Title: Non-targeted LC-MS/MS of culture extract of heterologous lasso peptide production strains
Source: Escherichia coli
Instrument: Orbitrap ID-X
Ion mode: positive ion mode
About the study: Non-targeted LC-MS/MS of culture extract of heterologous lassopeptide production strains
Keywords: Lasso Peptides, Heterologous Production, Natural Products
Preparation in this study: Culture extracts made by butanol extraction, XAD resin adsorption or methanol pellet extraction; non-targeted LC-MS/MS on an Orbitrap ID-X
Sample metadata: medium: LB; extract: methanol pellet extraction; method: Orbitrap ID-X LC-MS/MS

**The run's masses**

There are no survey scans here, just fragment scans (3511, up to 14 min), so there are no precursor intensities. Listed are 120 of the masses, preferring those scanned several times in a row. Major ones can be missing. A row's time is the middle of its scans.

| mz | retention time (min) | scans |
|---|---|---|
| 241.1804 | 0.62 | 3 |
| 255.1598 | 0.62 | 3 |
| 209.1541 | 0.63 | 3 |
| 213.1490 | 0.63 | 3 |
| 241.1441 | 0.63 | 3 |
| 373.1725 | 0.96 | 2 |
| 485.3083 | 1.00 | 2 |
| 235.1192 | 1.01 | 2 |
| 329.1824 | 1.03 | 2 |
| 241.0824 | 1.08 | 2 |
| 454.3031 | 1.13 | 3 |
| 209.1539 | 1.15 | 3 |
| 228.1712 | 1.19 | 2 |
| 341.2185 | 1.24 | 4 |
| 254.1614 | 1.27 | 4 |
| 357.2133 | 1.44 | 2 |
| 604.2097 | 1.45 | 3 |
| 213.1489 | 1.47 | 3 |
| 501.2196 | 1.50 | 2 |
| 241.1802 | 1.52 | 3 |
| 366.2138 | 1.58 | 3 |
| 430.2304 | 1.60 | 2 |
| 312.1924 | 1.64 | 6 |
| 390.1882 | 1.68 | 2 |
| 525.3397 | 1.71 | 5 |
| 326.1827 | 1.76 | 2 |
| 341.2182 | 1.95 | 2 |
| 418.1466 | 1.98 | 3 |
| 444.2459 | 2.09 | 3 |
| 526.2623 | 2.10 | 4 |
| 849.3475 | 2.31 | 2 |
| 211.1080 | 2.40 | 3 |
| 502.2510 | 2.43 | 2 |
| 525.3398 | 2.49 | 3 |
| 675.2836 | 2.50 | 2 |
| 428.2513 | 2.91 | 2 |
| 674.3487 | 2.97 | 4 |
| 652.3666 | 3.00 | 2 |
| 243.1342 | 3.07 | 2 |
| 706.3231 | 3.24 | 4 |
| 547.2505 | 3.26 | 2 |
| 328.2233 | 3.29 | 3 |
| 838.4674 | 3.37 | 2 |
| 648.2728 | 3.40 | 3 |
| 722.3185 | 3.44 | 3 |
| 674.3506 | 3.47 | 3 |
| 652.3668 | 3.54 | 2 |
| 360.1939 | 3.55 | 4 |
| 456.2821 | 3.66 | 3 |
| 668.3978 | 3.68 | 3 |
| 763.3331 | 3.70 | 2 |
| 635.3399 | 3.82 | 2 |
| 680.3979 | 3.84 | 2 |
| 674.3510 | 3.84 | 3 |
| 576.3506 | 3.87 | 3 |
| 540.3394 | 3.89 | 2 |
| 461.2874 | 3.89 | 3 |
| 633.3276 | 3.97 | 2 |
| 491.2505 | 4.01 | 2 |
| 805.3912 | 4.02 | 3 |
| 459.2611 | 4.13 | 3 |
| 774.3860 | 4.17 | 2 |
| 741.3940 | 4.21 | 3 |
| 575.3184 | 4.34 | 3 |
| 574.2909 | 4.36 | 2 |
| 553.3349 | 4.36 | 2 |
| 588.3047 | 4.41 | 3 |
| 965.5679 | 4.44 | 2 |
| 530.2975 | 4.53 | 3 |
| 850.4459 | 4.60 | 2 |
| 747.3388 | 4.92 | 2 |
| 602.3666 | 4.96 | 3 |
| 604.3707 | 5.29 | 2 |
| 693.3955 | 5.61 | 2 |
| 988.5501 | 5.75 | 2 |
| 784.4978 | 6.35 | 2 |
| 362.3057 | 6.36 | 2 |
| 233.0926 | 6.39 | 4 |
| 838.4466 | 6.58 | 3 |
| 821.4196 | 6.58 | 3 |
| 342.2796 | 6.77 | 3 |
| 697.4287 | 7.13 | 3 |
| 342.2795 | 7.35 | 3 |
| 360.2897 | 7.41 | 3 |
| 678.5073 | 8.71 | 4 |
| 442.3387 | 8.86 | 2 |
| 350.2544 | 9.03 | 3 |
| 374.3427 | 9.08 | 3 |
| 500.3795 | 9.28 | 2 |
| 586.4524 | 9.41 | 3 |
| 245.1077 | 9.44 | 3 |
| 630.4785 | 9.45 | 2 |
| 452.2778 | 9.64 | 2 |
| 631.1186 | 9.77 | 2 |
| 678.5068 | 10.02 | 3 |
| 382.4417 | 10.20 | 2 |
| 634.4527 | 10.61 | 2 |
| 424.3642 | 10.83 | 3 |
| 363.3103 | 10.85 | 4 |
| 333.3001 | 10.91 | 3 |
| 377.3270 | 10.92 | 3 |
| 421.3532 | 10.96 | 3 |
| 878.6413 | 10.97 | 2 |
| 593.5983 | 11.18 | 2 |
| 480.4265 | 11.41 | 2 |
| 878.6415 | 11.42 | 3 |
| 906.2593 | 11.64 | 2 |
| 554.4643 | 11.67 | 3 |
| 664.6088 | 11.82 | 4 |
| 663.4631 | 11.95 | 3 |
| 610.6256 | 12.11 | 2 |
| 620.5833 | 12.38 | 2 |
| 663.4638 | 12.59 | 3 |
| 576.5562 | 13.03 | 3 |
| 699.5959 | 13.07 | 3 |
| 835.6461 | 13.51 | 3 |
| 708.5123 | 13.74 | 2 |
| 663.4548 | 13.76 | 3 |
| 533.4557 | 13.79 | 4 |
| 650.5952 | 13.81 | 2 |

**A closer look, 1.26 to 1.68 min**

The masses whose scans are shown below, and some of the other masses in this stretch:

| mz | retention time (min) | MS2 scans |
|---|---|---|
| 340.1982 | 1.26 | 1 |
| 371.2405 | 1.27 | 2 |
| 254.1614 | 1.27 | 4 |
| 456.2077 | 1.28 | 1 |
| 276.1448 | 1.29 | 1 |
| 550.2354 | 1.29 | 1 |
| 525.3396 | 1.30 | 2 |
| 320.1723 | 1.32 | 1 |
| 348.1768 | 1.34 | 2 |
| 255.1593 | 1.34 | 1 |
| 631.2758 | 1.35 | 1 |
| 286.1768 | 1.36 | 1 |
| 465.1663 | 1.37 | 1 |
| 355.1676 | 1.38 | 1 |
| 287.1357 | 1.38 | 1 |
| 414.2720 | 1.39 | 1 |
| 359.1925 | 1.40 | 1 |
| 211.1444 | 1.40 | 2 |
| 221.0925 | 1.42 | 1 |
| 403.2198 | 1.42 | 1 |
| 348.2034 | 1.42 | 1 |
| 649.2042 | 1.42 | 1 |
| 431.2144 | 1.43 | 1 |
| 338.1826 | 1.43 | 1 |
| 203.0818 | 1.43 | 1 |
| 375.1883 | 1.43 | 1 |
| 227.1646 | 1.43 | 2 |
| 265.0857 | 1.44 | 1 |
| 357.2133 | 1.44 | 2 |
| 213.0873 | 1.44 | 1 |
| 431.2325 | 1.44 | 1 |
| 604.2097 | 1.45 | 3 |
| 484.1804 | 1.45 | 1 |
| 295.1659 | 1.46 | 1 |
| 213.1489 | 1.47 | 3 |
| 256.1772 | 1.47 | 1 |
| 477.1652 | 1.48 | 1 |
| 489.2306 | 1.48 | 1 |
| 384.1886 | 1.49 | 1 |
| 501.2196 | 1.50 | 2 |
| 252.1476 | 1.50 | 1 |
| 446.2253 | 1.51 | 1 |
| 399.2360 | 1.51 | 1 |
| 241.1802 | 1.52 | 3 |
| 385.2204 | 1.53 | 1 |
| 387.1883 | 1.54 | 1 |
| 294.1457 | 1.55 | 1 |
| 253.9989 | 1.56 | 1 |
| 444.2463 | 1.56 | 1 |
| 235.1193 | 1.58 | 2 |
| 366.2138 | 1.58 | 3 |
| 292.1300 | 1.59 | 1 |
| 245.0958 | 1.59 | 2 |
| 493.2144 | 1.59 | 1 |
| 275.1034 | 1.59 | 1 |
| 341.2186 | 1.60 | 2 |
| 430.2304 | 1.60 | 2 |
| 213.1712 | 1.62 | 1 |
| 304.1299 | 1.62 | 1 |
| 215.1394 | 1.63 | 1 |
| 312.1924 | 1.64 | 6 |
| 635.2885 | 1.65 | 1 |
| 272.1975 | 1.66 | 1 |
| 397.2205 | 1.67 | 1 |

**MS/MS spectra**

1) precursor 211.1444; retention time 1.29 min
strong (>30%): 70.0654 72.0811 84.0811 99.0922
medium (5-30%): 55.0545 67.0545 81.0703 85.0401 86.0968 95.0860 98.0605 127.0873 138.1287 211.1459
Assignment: Likely formula C11H18N2O2 ([M+H]+, ion C11H19N2O2+). Class: Carboxylic acids and derivatives.
Fragment ions: 211.1459 precursor; 127.0873 C6H11N2O+ (loss of C5H8O); 99.0922 C5H11N2+; 98.0605 C5H8NO+; 95.0860 C7H11+; 86.0968 C5H12N+; 85.0401 C3H5N2O+; 84.0811 C5H10N+; 81.0703 C6H9+; 72.0811 C4H10N+; 70.0654 C4H8N+; 67.0545 C5H7+; 55.0545 C4H7+

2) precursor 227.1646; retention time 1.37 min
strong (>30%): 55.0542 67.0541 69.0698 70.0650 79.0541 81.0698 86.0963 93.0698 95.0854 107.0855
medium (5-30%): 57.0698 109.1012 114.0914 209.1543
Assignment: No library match. No formula scored well. Losses from the precursor: H2O to 209.1543. Small ions: 109.1012 C8H13+, 107.0855 C8H11+, 95.0854 C7H11+, 93.0698 C7H9+, 81.0698 C6H9+, 79.0541 C6H7+, 69.0698 C5H9+, 67.0541 C5H7+, 57.0698 C4H9+, 55.0542 C4H7+.

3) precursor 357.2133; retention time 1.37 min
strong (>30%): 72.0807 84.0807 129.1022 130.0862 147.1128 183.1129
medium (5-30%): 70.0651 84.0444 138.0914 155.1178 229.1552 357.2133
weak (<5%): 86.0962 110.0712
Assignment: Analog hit: PyroGlu-Pro-Lys | NCCCCC(NC(=O)C1CCCN1C(=O)C1CCC(=O)N1)C(=O)O | [M+H]+ | delta +2.0157 | +H2. 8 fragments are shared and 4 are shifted. Formula C16H28N4O5, [M+H]+. Reads as two more hydrogens (a reduced form). The link is tentative.
Fragment ions: 357.2133 precursor; 183.1129 C9H15N2O2+; 147.1128 C6H15N2O2+; 130.0862 C6H12NO2+; 129.1022 C6H13N2O+; 86.0962 C5H12N+; 84.0807 C5H10N+; 84.0444 C4H6NO+; 72.0807 C4H10N+; 70.0651 C4H8N+

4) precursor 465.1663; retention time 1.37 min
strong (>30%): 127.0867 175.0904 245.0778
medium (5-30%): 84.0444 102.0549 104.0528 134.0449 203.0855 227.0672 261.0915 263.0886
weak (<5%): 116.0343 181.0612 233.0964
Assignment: Likely formula C17H28N4O9S ([M+H]+, ion C17H29N4O9S+). Class: Polypeptides.
Ranked candidates for C17H28N4O9S [M+H]+: CSCCC(NC(=O)C(C)N)C(=O)NC(CCC(=O)O)C(=O)NC(CC(=O)O)C(=O)O (in silico), p=0.18; other, p=0.82
Fragment ions: 181.0612 C8H9N2O3+; 175.0904 C7H15N2OS+; 134.0449 C4H8NO4+; 127.0867 C6H11N2O+; 116.0343 C4H6NO3+; 104.0528 C4H10NS+; 102.0549 C4H8NO2+; 84.0444 C4H6NO+

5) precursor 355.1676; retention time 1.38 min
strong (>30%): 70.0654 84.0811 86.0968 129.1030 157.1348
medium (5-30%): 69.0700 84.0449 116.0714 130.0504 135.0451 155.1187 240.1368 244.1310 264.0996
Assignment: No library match. No formula scored well. Small ions: 130.0504 C5H8NO3+, 86.0968 C5H12N+, 84.0811 C5H10N+, 84.0449 C4H6NO+, 70.0654 C4H8N+, 69.0700 C5H9+. Often a marker: 86.0968 (leucine or isoleucine immonium), 84.0811 (lysine or pipecolate immonium), 70.0654 (proline immonium); isomers are possible.

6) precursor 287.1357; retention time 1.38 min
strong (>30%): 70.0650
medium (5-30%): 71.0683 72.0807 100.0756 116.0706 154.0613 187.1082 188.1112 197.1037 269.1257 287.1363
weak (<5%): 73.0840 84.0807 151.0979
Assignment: Best ion formula, uncertain: C11H19N4O5+. This spectrum alone may not be enough to confirm it.
Fragment ions: 287.1363 precursor; 197.1037 C8H13N4O2+ (loss of C3H6O3); 187.1082 C8H15N2O3+; 154.0613 C6H8N3O2+; 116.0706 C5H10NO2+; 100.0756 C5H10NO+; 84.0807 C5H10N+; 72.0807 C4H10N+; 70.0650 C4H8N+

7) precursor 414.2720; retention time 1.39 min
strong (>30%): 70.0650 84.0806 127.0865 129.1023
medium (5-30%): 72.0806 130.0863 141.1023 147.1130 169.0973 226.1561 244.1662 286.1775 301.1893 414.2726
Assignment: Likely formula C19H35N5O5 ([M+H]+, ion C19H36N5O5+). Class: Polypeptides.
Ranked candidates for C19H35N5O5 [M+H]+: CC(C)CC(N)C(=O)NCC(=O)N1CCCC1C(=O)NC(CCCCN)C(=O)O (in silico), p=0.13; CCC(C)C(N)C(=O)NCC(=O)N1CCCC1C(=O)NC(CCCCN)C(=O)O (in silico), p=0.06; other, p=0.81
Fragment ions: 414.2726 precursor; 244.1662 C11H22N3O3+; 169.0973 C8H13N2O2+; 147.1130 C6H15N2O2+; 141.1023 C7H13N2O+; 130.0863 C6H12NO2+; 129.1023 C6H13N2O+; 127.0865 C6H11N2O+; 84.0806 C5H10N+; 72.0806 C4H10N+; 70.0650 C4H8N+

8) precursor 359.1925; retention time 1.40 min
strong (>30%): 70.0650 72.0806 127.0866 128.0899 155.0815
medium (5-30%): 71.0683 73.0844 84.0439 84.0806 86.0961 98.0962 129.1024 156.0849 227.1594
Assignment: Likely formula C15H26N4O6 ([M+H]+, ion C15H27N4O6+).
Ranked candidates for C15H26N4O6 [M+H]+: CC(C)C(NC(=O)C1CCCN1C(=O)CN)C(=O)NC(CO)C(=O)O (in silico), p=0.19; other, p=0.81
Fragment ions: 155.0815 C7H11N2O2+; 129.1024 C6H13N2O+; 127.0866 C6H11N2O+; 98.0962 C6H12N+; 86.0961 C5H12N+; 84.0806 C5H10N+; 84.0439 C4H6NO+; 72.0806 C4H10N+; 70.0650 C4H8N+

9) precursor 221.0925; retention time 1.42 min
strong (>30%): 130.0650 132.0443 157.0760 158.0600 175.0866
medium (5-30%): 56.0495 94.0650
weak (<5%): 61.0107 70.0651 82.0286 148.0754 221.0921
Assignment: Tentatively Oxindolylalanine, NC(CC1C(=O)Nc2ccccc21)C(=O)O (C11H12N2O3, [M+H]+).
Ranked candidates for C11H12N2O3 [M+H]+: Oxindolylalanine, NC(CC1C(=O)Nc2ccccc21)C(=O)O, p=0.53; O=C(O)C1CC2c3ccccc3NOC2N1, p=0.04; 2-(3-amino-2-oxo-3,4-dihydro-1H-quinolin-4-yl)acetic acid, NC1C(=O)Nc2ccccc2C1CC(=O)O, p=0.04; O=C(O)C1CC2(O)c3ccccc3NC2N1, p=0.03; other, p=0.36
Fragment ions: 221.0921 precursor; 175.0866 C10H11N2O+ (loss of CH2O2); 158.0600 C10H8NO+ (loss of CH5NO2); 157.0760 C10H9N2+ (loss of CH2O2 + H2O); 148.0754 C9H10NO+ (loss of C2H3NO2); 132.0443 C8H6NO+ (loss of C3H7NO2); 130.0650 C9H8N+ (loss of C2H5NO3); 94.0650 C6H8N+; 56.0495 C3H6N+

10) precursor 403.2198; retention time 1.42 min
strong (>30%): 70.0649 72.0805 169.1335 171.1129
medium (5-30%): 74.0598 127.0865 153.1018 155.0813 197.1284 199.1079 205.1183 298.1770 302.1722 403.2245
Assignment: Likely formula C17H30N4O7 ([M+H]+, ion C17H31N4O7+). Class: Polypeptides.
Ranked candidates for C17H30N4O7 [M+H]+: CC(C)C(NC(=O)C1CCCN1C(=O)C(N)C(C)O)C(=O)NC(CO)C(=O)O (in silico), p=0.19; other, p=0.81
Fragment ions: 205.1183 C8H17N2O4+; 199.1079 C9H15N2O3+; 197.1284 C10H17N2O2+; 171.1129 C8H15N2O2+; 169.1335 C9H17N2O+; 155.0813 C7H11N2O2+; 153.1018 C8H13N2O+; 127.0865 C6H11N2O+; 74.0598 C3H8NO+; 72.0805 C4H10N+; 70.0649 C4H8N+

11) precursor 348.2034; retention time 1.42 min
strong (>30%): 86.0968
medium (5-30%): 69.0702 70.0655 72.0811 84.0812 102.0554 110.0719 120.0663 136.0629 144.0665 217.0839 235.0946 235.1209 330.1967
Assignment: Ion formula C17H26N5O3+; adduct and structure open. Another ion of the same compound would help confirm this.
Fragment ions: 235.0946 C11H13N3O3+•; 217.0839 C11H11N3O2+•; 136.0629 C7H8N2O+•; 120.0663 C4H10NO3+; 110.0719 C5H8N3+; 102.0554 C4H8NO2+; 86.0968 C5H12N+; 84.0812 C5H10N+; 72.0811 C4H10N+; 70.0655 C4H8N+; 69.0702 C5H9+

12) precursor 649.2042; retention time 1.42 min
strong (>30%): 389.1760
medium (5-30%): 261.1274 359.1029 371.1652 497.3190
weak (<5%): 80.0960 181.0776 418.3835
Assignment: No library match. Candidate ion formulas, none certain: C33H33N2O12+ 0.13.

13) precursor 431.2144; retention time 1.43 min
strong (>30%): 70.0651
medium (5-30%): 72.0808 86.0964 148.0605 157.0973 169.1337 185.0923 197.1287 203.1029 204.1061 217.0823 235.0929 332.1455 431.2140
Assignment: Likely formula C18H30N4O8 ([M+H]+, ion C18H31N4O8+). Class: Polypeptides.
Ranked candidates for C18H30N4O8 [M+H]+: CC(C)C(N)C(=O)N1CCCC1C(=O)NC(CO)C(=O)NC(CCC(=O)O)C(=O)O (in silico), p=0.20; other, p=0.80
Fragment ions: 431.2140 precursor; 332.1455 C13H22N3O7+ (loss of C5H9NO); 235.0929 C8H15N2O6+; 217.0823 C8H13N2O5+; 203.1029 C8H15N2O4+; 197.1287 C10H17N2O2+; 185.0923 C8H13N2O3+; 169.1337 C9H17N2O+; 157.0973 C7H13N2O2+; 148.0605 C5H10NO4+; 86.0964 C5H12N+; 72.0808 C4H10N+; 70.0651 C4H8N+

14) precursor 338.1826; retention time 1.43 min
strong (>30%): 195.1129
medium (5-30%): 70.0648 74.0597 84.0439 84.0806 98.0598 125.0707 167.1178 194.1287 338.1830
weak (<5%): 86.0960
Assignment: Best ion formula, uncertain: C15H24N5O4+. This scan alone may not settle the call.
Fragment ions: 338.1830 precursor; 195.1129 C10H15N2O2+; 194.1287 C10H16N3O+; 167.1178 C9H15N2O+; 125.0707 C6H9N2O+; 98.0598 C5H8NO+; 86.0960 C5H12N+; 84.0806 C5H10N+; 84.0439 C4H6NO+; 74.0597 C3H8NO+; 70.0648 C4H8N+

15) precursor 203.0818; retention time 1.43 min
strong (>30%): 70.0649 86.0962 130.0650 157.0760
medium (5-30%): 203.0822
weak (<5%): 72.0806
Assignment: Ion formula C11H11N2O2+; adduct and structure open.
Fragment ions: 203.0822 precursor; 157.0760 C10H9N2+ (loss of CH2O2); 130.0650 C9H8N+ (loss of C2H3NO2)

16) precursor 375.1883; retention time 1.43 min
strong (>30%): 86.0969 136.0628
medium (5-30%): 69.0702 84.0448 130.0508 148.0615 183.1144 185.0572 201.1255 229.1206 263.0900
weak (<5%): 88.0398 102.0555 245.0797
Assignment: Likely formula C15H26N4O7 ([M+H]+, ion C15H27N4O7+). This scan alone may not settle the call.
Fragment ions: 263.0900 C12H13N3O4+•; 136.0628 C7H8N2O+•; 130.0508 C5H8NO3+; 102.0555 C4H8NO2+; 86.0969 C5H12N+; 84.0448 C4H6NO+; 69.0702 C5H9+

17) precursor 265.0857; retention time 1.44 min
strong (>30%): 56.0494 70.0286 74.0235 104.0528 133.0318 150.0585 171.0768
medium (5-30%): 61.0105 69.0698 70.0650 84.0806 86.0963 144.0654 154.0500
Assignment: Tentatively CSCCC(NC(=O)CC(N)C(=O)O)C(=O)O (C9H16N2O5S, [M+H]+).
Ranked candidates for C9H16N2O5S [M+H]+: CSCCC(NC(=O)CC(N)C(=O)O)C(=O)O, p=0.67; Asp-Met, CSCCC(NC(=O)C(N)CC(=O)O)C(=O)O, p=0.04; other, p=0.29
Fragment ions: 171.0768 C7H11N2O3+ (loss of C2H6O2S); 154.0500 C7H8NO3+; 150.0585 C5H12NO2S+; 144.0654 C6H10NO3+; 133.0318 C5H9O2S+; 104.0528 C4H10NS+; 86.0963 C5H12N+; 84.0806 C5H10N+; 74.0235 C2H4NO2+; 70.0650 C4H8N+; 70.0286 C3H4NO+; 69.0698 C5H9+; 61.0105 C2H5S+; 56.0494 C3H6N+

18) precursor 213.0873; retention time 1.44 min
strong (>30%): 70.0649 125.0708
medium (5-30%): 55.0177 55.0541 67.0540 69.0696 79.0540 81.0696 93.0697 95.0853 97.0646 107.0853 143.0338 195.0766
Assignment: Ion formula C9H13N2O4+; adduct and structure open.
Fragment ions: 195.0766 C9H11N2O3+ (loss of H2O); 143.0338 C6H7O4+ (loss of C3H6N2); 125.0708 C6H9N2O+ (loss of C3H4O3); 107.0853 C8H11+; 97.0646 C6H9O+; 95.0853 C7H11+; 93.0697 C7H9+; 81.0696 C6H9+; 79.0540 C6H7+; 70.0649 C4H8N+; 69.0696 C5H9+; 67.0540 C5H7+; 55.0541 C4H7+; 55.0177 C3H3O+

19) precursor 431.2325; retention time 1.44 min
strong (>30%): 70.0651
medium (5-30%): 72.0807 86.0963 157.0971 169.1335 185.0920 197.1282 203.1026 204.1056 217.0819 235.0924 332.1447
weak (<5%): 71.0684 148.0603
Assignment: Likely formula C18H31N5O7 ([M+H]+, ion C18H32N5O7+). What was isolated is the M+1 isotope of that ion.

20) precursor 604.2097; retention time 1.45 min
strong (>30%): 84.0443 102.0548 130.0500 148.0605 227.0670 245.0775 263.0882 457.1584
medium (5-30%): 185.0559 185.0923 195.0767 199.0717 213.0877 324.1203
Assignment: Likely formula C23H33N5O14 ([M+H]+, ion C23H34N5O14+). Class: Polypeptides.
Ranked candidates for C23H33N5O14 [M+H]+: CC(O)C(NC(=O)C1CCC(=O)N1)C(=O)NC(CCC(=O)O)C(=O)NC(CC(=O)O)C(=O)NC(CCC(=O)O)C(=O)O (in silico), p=0.13; other, p=0.87
Fragment ions: 263.0882 C9H15N2O7+; 245.0775 C9H13N2O6+; 227.0670 C9H11N2O5+; 213.0877 C9H13N2O4+; 199.0717 C8H11N2O4+; 195.0767 C9H11N2O3+; 185.0923 C8H13N2O3+; 185.0559 C7H9N2O4+; 148.0605 C5H10NO4+; 130.0500 C5H8NO3+; 102.0548 C4H8NO2+; 84.0443 C4H6NO+

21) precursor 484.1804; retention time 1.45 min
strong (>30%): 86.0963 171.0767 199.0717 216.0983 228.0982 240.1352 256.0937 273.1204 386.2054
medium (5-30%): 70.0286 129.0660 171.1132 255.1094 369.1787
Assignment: Likely formula C18H31N5O8 ([M+K]+, ion C18H31KN5O8+). Another ion of the same compound would help confirm this.
Fragment ions: 369.1787 C16H30KN2O5+; 240.1352 C11H23KNO2+; 228.0982 C9H14N3O4+; 216.0983 C8H14N3O4+; 199.0717 C8H11N2O4+; 171.1132 C8H15N2O2+; 171.0767 C7H11N2O3+; 129.0660 C5H9N2O2+; 86.0963 C5H12N+; 70.0286 C3H4NO+

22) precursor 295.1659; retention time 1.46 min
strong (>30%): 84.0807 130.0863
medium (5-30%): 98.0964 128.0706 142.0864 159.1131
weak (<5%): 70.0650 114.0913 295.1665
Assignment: Likely formula C15H22N2O4 ([M+H]+, ion C15H23N2O4+).
Ranked candidates for C15H22N2O4 [M+H]+: NC(CCCCNCC(C(=O)O)c1ccccc1)C(=O)O (in silico), p=0.11; other, p=0.89
Fragment ions: 295.1665 precursor; 159.1131 C7H15N2O2+; 142.0864 C7H12NO2+; 130.0863 C6H12NO2+; 128.0706 C6H10NO2+; 98.0964 C6H12N+; 84.0807 C5H10N+

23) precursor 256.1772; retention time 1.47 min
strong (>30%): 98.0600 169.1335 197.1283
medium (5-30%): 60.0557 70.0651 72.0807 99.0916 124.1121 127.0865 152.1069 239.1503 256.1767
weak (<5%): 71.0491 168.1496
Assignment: Likely formula C11H21N5O2 ([M+H]+, ion C11H22N5O2+).
Ranked candidates for C11H21N5O2 [M+H]+: CC(C)C1NC(=O)C(CCCNC(=N)N)NC1=O (in silico), p=0.20; other, p=0.80
Fragment ions: 256.1767 precursor; 239.1503 C11H19N4O2+ (loss of NH3); 197.1283 C10H17N2O2+ (loss of CH5N3); 169.1335 C9H17N2O+ (loss of C2H5N3O); 152.1069 C9H14NO+; 127.0865 C6H11N2O+; 124.1121 C8H14N+; 99.0916 C5H11N2+; 98.0600 C5H8NO+; 72.0807 C4H10N+; 71.0491 C4H7O+; 70.0651 C4H8N+

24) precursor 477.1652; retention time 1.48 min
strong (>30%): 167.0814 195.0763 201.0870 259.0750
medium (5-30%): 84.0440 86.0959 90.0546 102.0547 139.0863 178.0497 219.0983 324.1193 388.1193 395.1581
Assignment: Likely formula C18H28N4O9S ([M+H]+, ion C18H29N4O9S+).
Ranked candidates for C18H28N4O9S [M+H]+: CC(NC(=O)C(CCC(=O)O)NC(=O)C(CCS(C)=O)NC(=O)C1CCC(=O)N1)C(=O)O (in silico), p=0.10; other, p=0.90
Fragment ions: 395.1581 C14H27N4O7S+ (loss of C4H2O2); 324.1193 C14H18N3O6+; 219.0983 C8H15N2O5+; 201.0870 C8H13N2O4+; 195.0763 C9H11N2O3+; 178.0497 C9H8NO3+; 167.0814 C8H11N2O2+; 139.0863 C7H11N2O+; 102.0547 C4H8NO2+; 90.0546 C3H8NO2+; 86.0959 C5H12N+; 84.0440 C4H6NO+

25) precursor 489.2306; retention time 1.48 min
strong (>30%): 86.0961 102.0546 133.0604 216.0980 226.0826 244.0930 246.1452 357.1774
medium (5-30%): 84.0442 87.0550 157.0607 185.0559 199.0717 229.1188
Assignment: Likely formula C19H32N6O9 ([M+H]+, ion C19H33N6O9+). Class: Polypeptides.
Fragment ions: 357.1774 C15H25N4O6+; 246.1452 C10H20N3O4+; 244.0930 C9H14N3O5+; 226.0826 C9H12N3O4+; 216.0980 C8H14N3O4+; 185.0559 C7H9N2O4+; 157.0607 C6H9N2O3+; 133.0604 C4H9N2O3+; 102.0546 C4H8NO2+; 87.0550 C3H7N2O+; 86.0961 C5H12N+; 84.0442 C4H6NO+

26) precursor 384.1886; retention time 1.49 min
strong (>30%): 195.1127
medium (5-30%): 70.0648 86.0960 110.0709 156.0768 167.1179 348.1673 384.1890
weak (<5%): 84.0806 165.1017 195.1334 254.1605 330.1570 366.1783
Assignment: Best ion formula, uncertain: C16H26N5O6+. Another ion of the same compound would help confirm this.
Fragment ions: 384.1890 precursor; 348.1673 C16H22N5O4+ (loss of 2 H2O); 195.1127 C10H15N2O2+; 167.1179 C9H15N2O+; 165.1017 C9H13N2O+; 156.0768 C6H10N3O2+; 110.0709 C5H8N3+; 86.0960 C5H12N+; 70.0648 C4H8N+

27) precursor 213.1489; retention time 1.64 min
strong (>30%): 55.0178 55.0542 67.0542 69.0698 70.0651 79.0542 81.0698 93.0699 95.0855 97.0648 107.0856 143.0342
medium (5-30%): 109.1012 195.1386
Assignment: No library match. No formula scored well. Losses from the precursor: H2O to 195.1386. Small ions: 109.1012 C8H13+, 107.0856 C8H11+, 97.0648 C6H9O+, 95.0855 C7H11+, 93.0699 C7H9+, 81.0698 C6H9+, 79.0542 C6H7+, 69.0698 C5H9+, 67.0542 C5H7+, 55.0542 C4H7+, 55.0178 C3H3O+.

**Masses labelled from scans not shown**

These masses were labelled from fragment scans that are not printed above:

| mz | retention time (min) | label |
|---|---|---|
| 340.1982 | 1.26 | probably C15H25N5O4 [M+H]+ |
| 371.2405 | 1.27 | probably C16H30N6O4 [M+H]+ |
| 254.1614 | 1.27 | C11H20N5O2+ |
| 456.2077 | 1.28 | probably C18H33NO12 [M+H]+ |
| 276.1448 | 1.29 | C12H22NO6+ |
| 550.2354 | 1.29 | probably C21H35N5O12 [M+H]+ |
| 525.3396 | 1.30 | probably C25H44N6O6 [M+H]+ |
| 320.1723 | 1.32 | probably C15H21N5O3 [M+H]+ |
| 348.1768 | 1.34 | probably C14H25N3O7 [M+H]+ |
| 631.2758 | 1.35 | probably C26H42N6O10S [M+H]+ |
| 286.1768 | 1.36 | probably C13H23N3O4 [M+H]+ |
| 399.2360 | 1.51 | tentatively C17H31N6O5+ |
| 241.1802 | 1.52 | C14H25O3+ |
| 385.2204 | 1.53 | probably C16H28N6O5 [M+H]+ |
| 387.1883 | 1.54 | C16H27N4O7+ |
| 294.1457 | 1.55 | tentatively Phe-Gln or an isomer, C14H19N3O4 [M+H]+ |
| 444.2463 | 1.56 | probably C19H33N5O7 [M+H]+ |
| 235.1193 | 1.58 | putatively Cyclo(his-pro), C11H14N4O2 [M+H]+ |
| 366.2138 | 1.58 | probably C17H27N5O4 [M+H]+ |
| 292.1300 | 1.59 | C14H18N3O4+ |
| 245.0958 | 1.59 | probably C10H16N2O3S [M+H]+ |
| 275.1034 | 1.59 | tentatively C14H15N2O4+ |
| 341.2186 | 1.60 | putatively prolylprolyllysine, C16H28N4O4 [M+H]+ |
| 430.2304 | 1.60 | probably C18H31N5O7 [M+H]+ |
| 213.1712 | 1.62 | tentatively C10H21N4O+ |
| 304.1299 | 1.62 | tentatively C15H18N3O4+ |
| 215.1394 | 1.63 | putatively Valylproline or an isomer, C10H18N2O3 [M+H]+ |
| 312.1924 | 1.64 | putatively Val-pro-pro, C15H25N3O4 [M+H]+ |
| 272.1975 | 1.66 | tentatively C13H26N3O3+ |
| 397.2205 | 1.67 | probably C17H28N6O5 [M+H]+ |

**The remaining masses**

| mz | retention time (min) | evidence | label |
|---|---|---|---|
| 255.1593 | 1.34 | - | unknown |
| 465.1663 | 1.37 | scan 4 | probably C17H28N4O9S [M+H]+ |
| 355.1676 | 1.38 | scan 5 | unknown |
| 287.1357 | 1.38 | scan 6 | tentatively C11H19N4O5+ |
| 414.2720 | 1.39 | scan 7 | probably C19H35N5O5 [M+H]+ |
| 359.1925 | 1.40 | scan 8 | probably C15H26N4O6 [M+H]+ |
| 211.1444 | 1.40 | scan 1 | probably C11H18N2O2 [M+H]+ |
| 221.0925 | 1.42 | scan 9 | tentatively Oxindolylalanine, C11H12N2O3 [M+H]+ |
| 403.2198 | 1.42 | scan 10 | probably C17H30N4O7 [M+H]+ |
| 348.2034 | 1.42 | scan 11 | probably C17H26N5O3+ |
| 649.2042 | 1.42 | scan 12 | unknown |
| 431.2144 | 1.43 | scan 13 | probably C18H30N4O8 [M+H]+ |
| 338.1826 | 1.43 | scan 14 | tentatively C15H24N5O4+ |
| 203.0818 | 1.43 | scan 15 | C11H11N2O2+ |
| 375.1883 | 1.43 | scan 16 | probably C15H26N4O7 [M+H]+ |
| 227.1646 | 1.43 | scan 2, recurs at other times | unknown (perhaps background, or a peak's tail) |
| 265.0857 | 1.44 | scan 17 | tentatively CSCCC(NC(=O)CC(N)C(=O)O)C(=O)O, C9H16N2O5S [M+H]+ |
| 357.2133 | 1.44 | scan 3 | probably C16H28N4O5 [M+H]+ |
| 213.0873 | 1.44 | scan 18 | C9H13N2O4+ |
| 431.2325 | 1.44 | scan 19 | perhaps an isotope peak of C18H32N5O7+ |
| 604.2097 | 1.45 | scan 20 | probably C23H33N5O14 [M+H]+ |
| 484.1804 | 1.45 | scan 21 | probably C18H31N5O8 [M+K]+ |
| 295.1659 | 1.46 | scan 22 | probably C15H22N2O4 [M+H]+ |
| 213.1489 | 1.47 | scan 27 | unknown |
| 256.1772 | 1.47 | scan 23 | probably C11H21N5O2 [M+H]+ |
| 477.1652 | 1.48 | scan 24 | probably C18H28N4O9S [M+H]+ |
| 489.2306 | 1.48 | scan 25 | probably C19H32N6O9 [M+H]+ |
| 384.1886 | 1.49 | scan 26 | tentatively C16H26N5O6+ |
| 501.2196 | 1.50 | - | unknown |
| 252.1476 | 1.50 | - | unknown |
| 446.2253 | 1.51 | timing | probably [M+H]+ of the molecule that gives 484.1804 (C18H31N5O8) |
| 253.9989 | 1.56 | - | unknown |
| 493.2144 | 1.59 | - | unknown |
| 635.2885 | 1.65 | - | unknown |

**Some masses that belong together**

- At 1.45 min, 2 masses probably come from one molecule, C18H31N5O8: 484.1804 [M+K]+ and 446.2253 [M+H]+.